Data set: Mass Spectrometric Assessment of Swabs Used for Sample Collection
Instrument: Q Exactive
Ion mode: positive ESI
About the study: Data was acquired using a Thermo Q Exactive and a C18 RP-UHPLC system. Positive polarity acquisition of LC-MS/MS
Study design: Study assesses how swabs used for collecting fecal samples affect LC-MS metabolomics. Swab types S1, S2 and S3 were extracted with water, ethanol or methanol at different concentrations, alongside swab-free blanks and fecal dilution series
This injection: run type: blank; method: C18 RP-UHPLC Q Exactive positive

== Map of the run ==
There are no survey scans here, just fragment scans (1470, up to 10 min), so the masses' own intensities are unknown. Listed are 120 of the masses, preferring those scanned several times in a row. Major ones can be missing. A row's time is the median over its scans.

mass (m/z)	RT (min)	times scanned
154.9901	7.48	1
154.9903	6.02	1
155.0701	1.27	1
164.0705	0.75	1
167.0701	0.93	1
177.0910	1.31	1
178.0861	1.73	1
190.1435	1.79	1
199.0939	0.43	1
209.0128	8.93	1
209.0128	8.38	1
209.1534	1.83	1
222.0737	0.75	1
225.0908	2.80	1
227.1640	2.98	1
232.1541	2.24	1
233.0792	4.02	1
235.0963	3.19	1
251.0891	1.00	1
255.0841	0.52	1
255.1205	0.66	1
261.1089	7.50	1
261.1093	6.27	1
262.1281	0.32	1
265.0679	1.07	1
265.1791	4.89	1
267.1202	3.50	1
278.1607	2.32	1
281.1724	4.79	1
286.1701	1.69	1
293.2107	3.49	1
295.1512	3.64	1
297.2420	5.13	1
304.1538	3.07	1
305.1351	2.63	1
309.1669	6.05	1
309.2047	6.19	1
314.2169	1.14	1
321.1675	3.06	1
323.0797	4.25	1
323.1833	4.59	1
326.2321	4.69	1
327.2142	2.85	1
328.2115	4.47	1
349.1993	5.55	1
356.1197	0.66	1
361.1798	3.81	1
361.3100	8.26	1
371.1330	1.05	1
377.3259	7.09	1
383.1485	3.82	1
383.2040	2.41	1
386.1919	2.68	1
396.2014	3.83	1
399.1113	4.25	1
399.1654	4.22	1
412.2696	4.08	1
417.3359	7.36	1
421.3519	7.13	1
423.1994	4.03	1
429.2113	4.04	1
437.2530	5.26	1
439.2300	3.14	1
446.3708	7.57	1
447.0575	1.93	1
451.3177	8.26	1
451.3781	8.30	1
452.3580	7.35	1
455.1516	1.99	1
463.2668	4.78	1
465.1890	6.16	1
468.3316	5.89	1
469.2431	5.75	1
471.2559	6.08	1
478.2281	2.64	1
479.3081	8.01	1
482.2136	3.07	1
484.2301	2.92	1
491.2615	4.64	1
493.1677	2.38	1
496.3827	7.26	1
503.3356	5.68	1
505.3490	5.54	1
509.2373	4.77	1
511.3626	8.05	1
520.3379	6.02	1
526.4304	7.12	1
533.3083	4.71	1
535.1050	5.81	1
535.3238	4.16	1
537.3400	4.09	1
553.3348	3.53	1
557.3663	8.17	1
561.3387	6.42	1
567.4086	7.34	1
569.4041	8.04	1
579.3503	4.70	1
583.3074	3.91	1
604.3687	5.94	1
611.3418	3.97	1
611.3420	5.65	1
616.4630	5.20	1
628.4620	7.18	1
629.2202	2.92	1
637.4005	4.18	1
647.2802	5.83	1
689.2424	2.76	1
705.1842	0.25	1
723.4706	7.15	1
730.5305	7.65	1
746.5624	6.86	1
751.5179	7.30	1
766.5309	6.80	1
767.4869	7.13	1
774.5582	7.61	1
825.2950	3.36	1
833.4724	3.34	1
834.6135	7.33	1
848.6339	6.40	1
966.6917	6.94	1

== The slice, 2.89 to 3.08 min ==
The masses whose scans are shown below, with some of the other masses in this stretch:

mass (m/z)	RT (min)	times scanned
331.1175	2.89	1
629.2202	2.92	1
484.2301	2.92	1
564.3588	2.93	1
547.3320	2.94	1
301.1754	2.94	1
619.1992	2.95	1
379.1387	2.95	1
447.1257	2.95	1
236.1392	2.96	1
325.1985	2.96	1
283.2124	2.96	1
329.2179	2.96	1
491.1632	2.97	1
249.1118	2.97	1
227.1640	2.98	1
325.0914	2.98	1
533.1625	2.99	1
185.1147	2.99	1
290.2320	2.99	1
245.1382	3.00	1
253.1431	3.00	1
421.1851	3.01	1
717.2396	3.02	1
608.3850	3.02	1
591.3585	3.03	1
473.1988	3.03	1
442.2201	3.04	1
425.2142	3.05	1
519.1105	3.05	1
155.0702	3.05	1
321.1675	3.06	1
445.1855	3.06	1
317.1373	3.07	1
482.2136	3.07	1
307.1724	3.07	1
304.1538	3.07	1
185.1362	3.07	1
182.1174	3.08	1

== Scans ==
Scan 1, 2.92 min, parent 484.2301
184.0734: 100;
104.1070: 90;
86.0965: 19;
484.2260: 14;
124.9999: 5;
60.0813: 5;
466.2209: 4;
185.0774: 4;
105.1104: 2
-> C20H39NO10P+; most likely C20H38NO10P as [M+H]+. No structure assigned. Estimated probability 0.97.
Candidates for C20H38NO10P [M+H]+, with the chance of each: CCCCCC(=O)OCC(COP(=O)([O-])OCC[N+](C)(C)C)OC(=O)CCCCC(=O)O (in silico): 0.04; CCCCCCC(=O)OCC(COP(=O)([O-])OCC[N+](C)(C)C)OC(=O)CCCC(=O)O (in silico): 0.04; CCCCCC(=O)OC(COC(=O)CCCCC(=O)O)COP(=O)([O-])OCC[N+](C)(C)C (in silico): 0.03; other: 0.89
Annotated peaks: m/z 484.2260 precursor; m/z 466.2209 C20H37NO9P+ (H2O lost); m/z 184.0734 C5H15NO4P+; m/z 124.9999 C2H6O4P+; m/z 104.1070 C5H14NO+; m/z 86.0965 C5H12N+; m/z 60.0813 C3H10N+

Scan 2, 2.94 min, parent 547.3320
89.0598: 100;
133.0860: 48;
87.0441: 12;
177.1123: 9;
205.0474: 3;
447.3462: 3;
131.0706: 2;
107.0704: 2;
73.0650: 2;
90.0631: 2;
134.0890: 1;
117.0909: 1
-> [M+H]+ of C24H50O13; probably dodecaethylene glycol, OCCOCCOCCOCCOCCOCCOCCOCCOCCOCCOCCOCCO or a near isomer. Estimated probability 0.82.
Candidates for C24H50O13 [M+H]+, with the chance of each: dodecaethylene glycol, OCCOCCOCCOCCOCCOCCOCCOCCOCCOCCOCCOCCO: 0.42; other: 0.58
Annotated peaks: m/z 177.1123 C8H17O4+; m/z 133.0860 C6H13O3+; m/z 89.0598 C4H9O2+; m/z 87.0441 C4H7O2+

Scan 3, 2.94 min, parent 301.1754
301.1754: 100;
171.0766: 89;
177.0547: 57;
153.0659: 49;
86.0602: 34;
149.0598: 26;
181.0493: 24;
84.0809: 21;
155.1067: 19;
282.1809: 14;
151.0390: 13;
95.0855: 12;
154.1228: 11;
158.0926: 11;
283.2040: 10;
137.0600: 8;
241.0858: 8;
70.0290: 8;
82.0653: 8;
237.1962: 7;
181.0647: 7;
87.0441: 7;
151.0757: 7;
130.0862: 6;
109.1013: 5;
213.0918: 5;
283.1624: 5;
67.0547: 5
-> Ion formula probably C14H25N2O5+. The call may need more than this one scan. Estimated probability 0.66.
Annotated peaks: m/z 301.1754 precursor; m/z 171.0766 C7H11N2O3+; m/z 155.1067 C9H15O2+; m/z 154.1228 C9H16NO+; m/z 153.0659 C7H9N2O2+; m/z 151.0757 C9H11O2+; m/z 151.0390 C8H7O3+; m/z 149.0598 C9H9O2+; m/z 137.0600 C8H9O2+; m/z 130.0862 C6H12NO2+; m/z 109.1013 C8H13+; m/z 95.0855 C7H11+; m/z 87.0441 C4H7O2+; m/z 86.0602 C4H8NO+; m/z 84.0809 C5H10N+; m/z 82.0653 C5H8N+; m/z 70.0290 C3H4NO+; m/z 67.0547 C5H7+

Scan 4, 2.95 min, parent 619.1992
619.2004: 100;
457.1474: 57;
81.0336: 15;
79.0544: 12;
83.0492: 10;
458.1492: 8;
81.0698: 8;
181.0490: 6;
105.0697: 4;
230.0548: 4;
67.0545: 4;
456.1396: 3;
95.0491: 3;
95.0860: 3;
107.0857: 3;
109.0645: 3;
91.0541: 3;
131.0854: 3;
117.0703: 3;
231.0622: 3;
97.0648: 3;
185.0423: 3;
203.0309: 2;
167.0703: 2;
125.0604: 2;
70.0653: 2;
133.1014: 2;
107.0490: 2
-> C28H36NaO14+; most likely C28H36O14 as [M+Na]+. No structure assigned. Estimated probability 0.98.
Annotated peaks: m/z 619.2004 precursor; m/z 457.1474 C22H26NaO9+; m/z 231.0622 C11H12NaO4+; m/z 203.0309 C9H8NaO4+; m/z 185.0423 C6H10NaO5+; m/z 181.0490 C9H9O4+; m/z 131.0854 C10H11+; m/z 117.0703 C9H9+; m/z 109.0645 C7H9O+; m/z 107.0857 C8H11+; m/z 105.0697 C8H9+; m/z 97.0648 C6H9O+; m/z 95.0860 C7H11+; m/z 95.0491 C6H7O+; m/z 91.0541 C7H7+; m/z 83.0492 C5H7O+; m/z 81.0698 C6H9+; m/z 81.0336 C5H5O+; m/z 79.0544 C6H7+; m/z 67.0545 C5H7+

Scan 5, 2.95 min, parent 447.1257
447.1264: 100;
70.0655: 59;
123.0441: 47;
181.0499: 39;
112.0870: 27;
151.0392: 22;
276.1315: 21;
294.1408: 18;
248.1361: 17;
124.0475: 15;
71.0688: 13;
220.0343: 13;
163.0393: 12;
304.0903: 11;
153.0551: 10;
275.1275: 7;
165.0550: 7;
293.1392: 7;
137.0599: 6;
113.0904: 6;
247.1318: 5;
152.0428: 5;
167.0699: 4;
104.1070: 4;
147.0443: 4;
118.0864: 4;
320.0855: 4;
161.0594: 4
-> By mass alone: 153.0551 C8H9O3+, 137.0599 C8H9O2+, 123.0441 C7H7O2+, 118.0864 C5H12NO2+, 112.0870 C5H10N3+, 104.1070 C5H14NO+, 70.0655 C4H8N+. Often a marker: 70.0655 (proline immonium); isomers are possible. No confident formula. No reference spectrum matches.

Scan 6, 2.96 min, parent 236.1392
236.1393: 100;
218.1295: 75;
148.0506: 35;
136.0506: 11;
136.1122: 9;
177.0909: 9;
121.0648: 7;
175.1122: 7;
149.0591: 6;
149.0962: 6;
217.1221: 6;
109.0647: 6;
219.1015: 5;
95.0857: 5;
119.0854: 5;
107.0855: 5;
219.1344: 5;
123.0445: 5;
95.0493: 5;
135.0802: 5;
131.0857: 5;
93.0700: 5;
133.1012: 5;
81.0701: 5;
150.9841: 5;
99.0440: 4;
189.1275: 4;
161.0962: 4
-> Likely 3,N4-Hydroxy-epoxyoctenal-cytosine, CCCCCC(O)c1cnc2cc[nH]c(=O)n12 (C12H17N3O2, [M+H]+). Estimated probability 0.83.
Candidates for C12H17N3O2 [M+H]+, with the chance of each: 3,N4-Hydroxy-epoxyoctenal-cytosine, CCCCCC(O)c1cnc2cc[nH]c(=O)n12: 0.83; CCC(CO)CCc1c[nH]c2c(=O)[nH]cnc12: 0.03; other: 0.14
Annotated peaks: m/z 236.1393 precursor; m/z 218.1295 C12H16N3O+ (H2O lost); m/z 177.0909 C11H13O2+ (CH5N3 lost); m/z 161.0962 C11H13O+ (CH5N3O lost); m/z 149.0962 C10H13O+ (C2H5N3O lost); m/z 149.0591 C9H9O2+ (C3H9N3 lost); m/z 148.0506 C7H6N3O+ (C5H12O lost); m/z 136.1122 C9H14N+; m/z 136.0506 C6H6N3O+; m/z 135.0802 C9H11O+; m/z 133.1012 C10H13+; m/z 131.0857 C10H11+; m/z 123.0445 C7H7O2+; m/z 121.0648 C8H9O+; m/z 119.0854 C9H11+; m/z 109.0647 C7H9O+; m/z 107.0855 C8H11+; m/z 99.0440 C5H7O2+; m/z 95.0857 C7H11+; m/z 95.0493 C6H7O+; m/z 93.0700 C7H9+; m/z 81.0701 C6H9+

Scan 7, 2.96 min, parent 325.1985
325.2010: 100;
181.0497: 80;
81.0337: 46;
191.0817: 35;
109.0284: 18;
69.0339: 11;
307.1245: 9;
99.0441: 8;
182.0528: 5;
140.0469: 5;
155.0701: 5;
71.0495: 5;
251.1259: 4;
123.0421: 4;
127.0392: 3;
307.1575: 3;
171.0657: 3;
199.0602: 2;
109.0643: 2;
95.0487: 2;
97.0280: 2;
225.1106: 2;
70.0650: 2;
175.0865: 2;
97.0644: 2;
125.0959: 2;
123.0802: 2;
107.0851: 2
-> By mass alone: 109.0284 C6H5O2+, 99.0441 C5H7O2+, 81.0337 C5H5O+, 71.0495 C4H7O+, 69.0339 C4H5O+. No confident formula. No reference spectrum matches.

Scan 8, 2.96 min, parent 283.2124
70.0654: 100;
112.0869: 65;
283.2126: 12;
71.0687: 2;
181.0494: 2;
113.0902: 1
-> Ranked ion formulas (unconfirmed): C14H27N4O2+ 0.56. The first would be C14H26N4O2 as [M+H]+. Assuming C14H27N4O2+: fragments: 112.0869 C5H10N3+, 70.0654 C4H8N+. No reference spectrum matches.

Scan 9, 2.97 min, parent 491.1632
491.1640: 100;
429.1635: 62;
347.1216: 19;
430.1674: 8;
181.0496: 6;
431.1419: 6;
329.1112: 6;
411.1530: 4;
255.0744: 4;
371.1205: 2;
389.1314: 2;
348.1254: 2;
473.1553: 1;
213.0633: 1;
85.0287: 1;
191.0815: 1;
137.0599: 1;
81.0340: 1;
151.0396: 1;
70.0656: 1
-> Ranked ion formulas (unconfirmed): C16H32N2O13P+ 0.09. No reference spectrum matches.

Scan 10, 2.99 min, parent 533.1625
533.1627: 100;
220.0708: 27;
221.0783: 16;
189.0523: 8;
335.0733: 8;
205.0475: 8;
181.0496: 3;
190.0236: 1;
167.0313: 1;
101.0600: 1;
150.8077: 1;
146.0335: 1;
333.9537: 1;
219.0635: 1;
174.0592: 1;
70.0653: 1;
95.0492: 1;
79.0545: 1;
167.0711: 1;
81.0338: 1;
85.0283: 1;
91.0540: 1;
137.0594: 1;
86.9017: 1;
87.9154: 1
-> C24H30NaO12+; most likely C24H30O12 as [M+Na]+. No structure assigned. Estimated probability 0.88.
Annotated peaks: m/z 533.1627 precursor; m/z 335.0733 C14H16NaO8+; m/z 221.0783 C10H14NaO4+; m/z 220.0708 C10H13NaO4+•; m/z 205.0475 C9H10NaO4+; m/z 189.0523 C9H10NaO3+; m/z 181.0496 C9H9O4+; m/z 167.0313 C6H8NaO4+; m/z 101.0600 C5H9O2+

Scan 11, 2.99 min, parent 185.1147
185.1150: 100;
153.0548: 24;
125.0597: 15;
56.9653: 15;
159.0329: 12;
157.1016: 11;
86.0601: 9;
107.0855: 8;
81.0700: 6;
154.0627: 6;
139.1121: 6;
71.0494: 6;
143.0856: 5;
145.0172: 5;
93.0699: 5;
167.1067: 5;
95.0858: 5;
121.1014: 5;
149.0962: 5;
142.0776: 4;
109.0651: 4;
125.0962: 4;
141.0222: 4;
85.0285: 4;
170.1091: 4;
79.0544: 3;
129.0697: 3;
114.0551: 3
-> Likely inorganic or metal-containing ion. A better scan would help confirm this. Estimated probability 0.78.

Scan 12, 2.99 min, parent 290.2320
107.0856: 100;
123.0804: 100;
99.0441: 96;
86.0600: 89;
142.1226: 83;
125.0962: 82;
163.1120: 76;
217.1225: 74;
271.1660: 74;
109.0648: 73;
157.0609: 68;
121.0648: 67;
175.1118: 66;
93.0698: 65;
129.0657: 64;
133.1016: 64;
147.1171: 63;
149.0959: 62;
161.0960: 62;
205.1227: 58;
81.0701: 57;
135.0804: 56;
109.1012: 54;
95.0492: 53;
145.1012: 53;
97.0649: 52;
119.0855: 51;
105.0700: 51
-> Ion formula probably C15H32NO4+. A better scan would help confirm this. Estimated probability 0.71.
Annotated peaks: m/z 149.0959 C10H13O+; m/z 147.1171 C11H15+; m/z 145.1012 C11H13+; m/z 142.1226 C8H16NO+; m/z 135.0804 C9H11O+; m/z 133.1016 C10H13+; m/z 125.0962 C8H13O+; m/z 123.0804 C8H11O+; m/z 121.0648 C8H9O+; m/z 119.0855 C9H11+; m/z 109.1012 C8H13+; m/z 109.0648 C7H9O+; m/z 107.0856 C8H11+; m/z 105.0700 C8H9+; m/z 99.0441 C5H7O2+; m/z 97.0649 C6H9O+; m/z 95.0492 C6H7O+; m/z 93.0698 C7H9+; m/z 86.0600 C4H8NO+; m/z 81.0701 C6H9+

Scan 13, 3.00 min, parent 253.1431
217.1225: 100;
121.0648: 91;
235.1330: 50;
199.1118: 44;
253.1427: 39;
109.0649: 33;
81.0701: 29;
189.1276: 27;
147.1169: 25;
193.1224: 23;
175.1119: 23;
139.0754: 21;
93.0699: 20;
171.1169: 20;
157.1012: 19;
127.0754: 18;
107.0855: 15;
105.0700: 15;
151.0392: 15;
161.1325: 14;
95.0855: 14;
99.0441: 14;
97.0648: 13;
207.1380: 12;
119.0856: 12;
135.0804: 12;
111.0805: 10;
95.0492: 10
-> Composition C14H21O4+; not identified further. Estimated probability 1.00.
Annotated peaks: m/z 253.1427 precursor; m/z 235.1330 C14H19O3+ (H2O lost); m/z 217.1225 C14H17O2+ (2 H2O lost); m/z 207.1380 C13H19O2+ (CH2O2 lost); m/z 199.1118 C14H15O+ (3 H2O lost); m/z 193.1224 C12H17O2+ (C2H4O2 lost); m/z 189.1276 C13H17O+ (CH2O2 + H2O lost); m/z 175.1119 C12H15O+ (C2H6O3 lost); m/z 171.1169 C13H15+; m/z 161.1325 C12H17+ (C2H4O4 lost); m/z 157.1012 C12H13+; m/z 151.0392 C8H7O3+; m/z 147.1169 C11H15+; m/z 139.0754 C8H11O2+; m/z 135.0804 C9H11O+; m/z 127.0754 C7H11O2+; m/z 121.0648 C8H9O+; m/z 119.0856 C9H11+; m/z 111.0805 C7H11O+; m/z 109.0649 C7H9O+; m/z 107.0855 C8H11+; m/z 105.0700 C8H9+; m/z 99.0441 C5H7O2+; m/z 97.0648 C6H9O+; m/z 95.0855 C7H11+; m/z 95.0492 C6H7O+; m/z 93.0699 C7H9+; m/z 81.0701 C6H9+

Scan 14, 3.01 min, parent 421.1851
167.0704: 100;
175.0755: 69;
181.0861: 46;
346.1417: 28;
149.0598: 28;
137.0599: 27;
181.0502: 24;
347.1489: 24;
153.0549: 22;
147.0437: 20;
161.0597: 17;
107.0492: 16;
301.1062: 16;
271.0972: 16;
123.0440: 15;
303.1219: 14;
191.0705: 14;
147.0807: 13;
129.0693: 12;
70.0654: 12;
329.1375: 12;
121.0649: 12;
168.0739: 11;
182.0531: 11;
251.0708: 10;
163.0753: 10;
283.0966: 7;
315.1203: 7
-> Level 4: C22H28O8 | [M+H]+.
Annotated peaks: m/z 347.1489 C19H23O6+ (C3H6O2 lost); m/z 346.1417 C19H22O6+•; m/z 329.1375 C19H21O5+ (C3H8O3 lost); m/z 303.1219 C17H19O5+; m/z 301.1062 C17H17O5+; m/z 271.0972 C16H15O4+; m/z 191.0705 C11H11O3+; m/z 181.0861 C10H13O3+; m/z 181.0502 C9H9O4+; m/z 175.0755 C11H11O2+; m/z 167.0704 C9H11O3+; m/z 163.0753 C10H11O2+; m/z 161.0597 C10H9O2+; m/z 153.0549 C8H9O3+; m/z 149.0598 C9H9O2+; m/z 147.0807 C10H11O+; m/z 147.0437 C9H7O2+; m/z 137.0599 C8H9O2+; m/z 129.0693 C10H9+; m/z 123.0440 C7H7O2+; m/z 121.0649 C8H9O+; m/z 107.0492 C7H7O+

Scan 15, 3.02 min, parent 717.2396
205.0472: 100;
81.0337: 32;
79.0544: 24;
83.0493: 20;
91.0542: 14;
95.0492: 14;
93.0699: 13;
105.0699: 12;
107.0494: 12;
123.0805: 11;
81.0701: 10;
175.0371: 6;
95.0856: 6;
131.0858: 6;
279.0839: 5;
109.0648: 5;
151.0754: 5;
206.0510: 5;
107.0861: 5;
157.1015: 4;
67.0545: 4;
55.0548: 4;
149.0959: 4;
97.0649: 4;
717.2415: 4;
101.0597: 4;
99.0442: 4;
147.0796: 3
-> By mass alone: 131.0858 C10H11+, 123.0805 C8H11O+, 109.0648 C7H9O+, 107.0494 C7H7O+, 105.0699 C8H9+, 95.0856 C7H11+, 95.0492 C6H7O+, 93.0699 C7H9+, 91.0542 C7H7+, 83.0493 C5H7O+, 81.0701 C6H9+, 81.0337 C5H5O+, 79.0544 C6H7+. No confident formula. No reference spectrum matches.

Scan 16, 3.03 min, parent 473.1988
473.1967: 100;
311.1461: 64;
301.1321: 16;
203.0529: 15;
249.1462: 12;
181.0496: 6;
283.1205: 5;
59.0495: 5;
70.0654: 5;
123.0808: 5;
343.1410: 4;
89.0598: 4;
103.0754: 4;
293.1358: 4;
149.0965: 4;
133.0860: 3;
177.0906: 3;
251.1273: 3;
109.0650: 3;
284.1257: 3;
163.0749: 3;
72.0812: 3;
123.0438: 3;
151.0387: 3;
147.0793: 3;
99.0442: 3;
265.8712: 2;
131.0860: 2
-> C20H34NaO11+; most likely C20H34O11 as [M+Na]+. No structure assigned. Estimated probability 0.95.
Annotated peaks: m/z 473.1967 precursor; m/z 311.1461 C14H24NaO6+; m/z 293.1358 C14H22NaO5+; m/z 251.1273 C14H19O4+; m/z 249.1462 C13H22NaO3+; m/z 203.0529 C6H12NaO6+; m/z 181.0496 C9H9O4+; m/z 177.0906 C11H13O2+; m/z 163.0749 C10H11O2+; m/z 151.0387 C8H7O3+; m/z 149.0965 C10H13O+; m/z 133.0860 C6H13O3+; m/z 123.0808 C8H11O+; m/z 123.0438 C7H7O2+; m/z 109.0650 C7H9O+; m/z 103.0754 C5H11O2+; m/z 89.0598 C4H9O2+; m/z 59.0495 C3H7O+

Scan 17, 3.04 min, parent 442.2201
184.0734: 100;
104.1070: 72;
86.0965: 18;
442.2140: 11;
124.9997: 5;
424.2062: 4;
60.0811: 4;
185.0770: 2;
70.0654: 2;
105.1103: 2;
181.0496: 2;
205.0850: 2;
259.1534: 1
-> C18H37NO9P+; most likely C18H36NO9P as [M+H]+. No structure assigned. Estimated probability 0.91.
Annotated peaks: m/z 184.0734 C5H15NO4P+; m/z 124.9997 C2H6O4P+; m/z 104.1070 C5H14NO+; m/z 86.0965 C5H12N+; m/z 60.0811 C3H10N+

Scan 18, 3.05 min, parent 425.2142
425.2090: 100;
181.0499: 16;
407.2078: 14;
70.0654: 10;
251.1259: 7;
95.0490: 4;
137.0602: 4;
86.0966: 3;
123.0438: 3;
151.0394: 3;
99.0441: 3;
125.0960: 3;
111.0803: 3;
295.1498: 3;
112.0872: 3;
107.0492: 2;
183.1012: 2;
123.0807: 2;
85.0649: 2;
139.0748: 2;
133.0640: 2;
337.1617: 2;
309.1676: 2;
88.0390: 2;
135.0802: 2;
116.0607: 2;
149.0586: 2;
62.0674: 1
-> By mass alone: 137.0602 C8H9O2+, 135.0802 C9H11O+, 125.0960 C8H13O+, 123.0807 C8H11O+, 123.0438 C7H7O2+, 112.0872 C5H10N3+, 111.0803 C7H11O+, 107.0492 C7H7O+, 99.0441 C5H7O2+, 95.0490 C6H7O+, 88.0390 C3H6NO2+, 86.0966 C5H12N+, 85.0649 C5H9O+, 70.0654 C4H8N+. Often a marker: 86.0966 (leucine or isoleucine immonium), 70.0654 (proline immonium); isomers are possible. No confident formula. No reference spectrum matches.

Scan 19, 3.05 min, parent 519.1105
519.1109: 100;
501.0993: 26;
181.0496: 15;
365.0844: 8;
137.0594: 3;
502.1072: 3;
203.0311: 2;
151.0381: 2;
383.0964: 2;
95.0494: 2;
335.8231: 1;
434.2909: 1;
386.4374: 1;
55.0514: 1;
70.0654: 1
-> C22H24NaO13+; most likely C22H24O13 as [M+Na]+. No structure assigned. Estimated probability 0.96. Likely class: Tannins.
Candidates for C22H24O13 [M+Na]+, with the chance of each: COc1cc(C(=O)OCC2OC(Oc3ccc(O)c(C(=O)O)c3)C(O)C(O)C2O)cc(OC)c1O: 0.43; other: 0.57
Annotated peaks: m/z 519.1109 precursor; m/z 502.1072 C22H23NaO12+•; m/z 501.0993 C22H22NaO12+ (H2O lost); m/z 365.0844 C15H18NaO9+; m/z 203.0311 C9H8NaO4+; m/z 181.0496 C9H9O4+; m/z 151.0381 C8H7O3+; m/z 137.0594 C8H9O2+; m/z 95.0494 C6H7O+

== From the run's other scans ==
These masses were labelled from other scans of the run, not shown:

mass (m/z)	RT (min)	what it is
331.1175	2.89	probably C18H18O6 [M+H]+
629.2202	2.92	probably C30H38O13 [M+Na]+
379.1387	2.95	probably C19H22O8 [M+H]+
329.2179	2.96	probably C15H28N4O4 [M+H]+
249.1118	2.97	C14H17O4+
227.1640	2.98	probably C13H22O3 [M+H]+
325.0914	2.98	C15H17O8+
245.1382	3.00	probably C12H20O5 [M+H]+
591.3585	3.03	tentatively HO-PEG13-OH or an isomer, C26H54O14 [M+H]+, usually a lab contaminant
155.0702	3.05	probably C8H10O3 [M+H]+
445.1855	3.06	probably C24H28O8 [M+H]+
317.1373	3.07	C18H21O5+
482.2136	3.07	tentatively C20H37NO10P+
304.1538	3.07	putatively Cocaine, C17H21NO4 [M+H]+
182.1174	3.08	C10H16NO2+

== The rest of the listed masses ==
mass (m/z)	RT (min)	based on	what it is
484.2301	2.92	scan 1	probably C20H38NO10P [M+H]+
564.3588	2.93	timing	probably [M+NH4]+ of the molecule that gives 547.3320 (likely dodecaethylene glycol or an isomer), usually a lab contaminant
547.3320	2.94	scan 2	likely dodecaethylene glycol or an isomer, C24H50O13 [M+H]+, usually a lab contaminant
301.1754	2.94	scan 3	tentatively C14H25N2O5+
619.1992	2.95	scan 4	probably C28H36O14 [M+Na]+
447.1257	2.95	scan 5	not assigned
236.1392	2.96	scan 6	likely 3,N4-Hydroxy-epoxyoctenal-cytosine, C12H17N3O2 [M+H]+
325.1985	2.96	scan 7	not assigned
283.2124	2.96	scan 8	not assigned
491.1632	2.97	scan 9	not assigned
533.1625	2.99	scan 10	probably C24H30O12 [M+Na]+
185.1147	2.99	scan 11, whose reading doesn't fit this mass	not assigned
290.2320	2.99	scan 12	tentatively C15H32NO4+
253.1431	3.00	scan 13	C14H21O4+
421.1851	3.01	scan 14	probably C22H28O8 [M+H]+
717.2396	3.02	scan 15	not assigned
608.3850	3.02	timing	probably [M+NH4]+ of the molecule that gives 591.3585 (tentatively HO-PEG13-OH or an isomer), usually a lab contaminant
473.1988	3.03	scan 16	probably C20H34O11 [M+Na]+
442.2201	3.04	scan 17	probably C18H36NO9P [M+H]+
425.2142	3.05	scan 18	not assigned
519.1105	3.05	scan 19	probably C22H24O13 [M+Na]+
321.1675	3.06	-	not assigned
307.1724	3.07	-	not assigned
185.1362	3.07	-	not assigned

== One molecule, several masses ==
- At 2.94 min, 2 masses probably come from one molecule, likely dodecaethylene glycol or an isomer (C24H50O13), usually a lab contaminant: 547.3320 [M+H]+ and 564.3588 [M+NH4]+.
- At 3.03 min, 2 masses probably come from one molecule, tentatively HO-PEG13-OH or an isomer (C26H54O14), usually a lab contaminant: 591.3585 [M+H]+ and 608.3850 [M+NH4]+.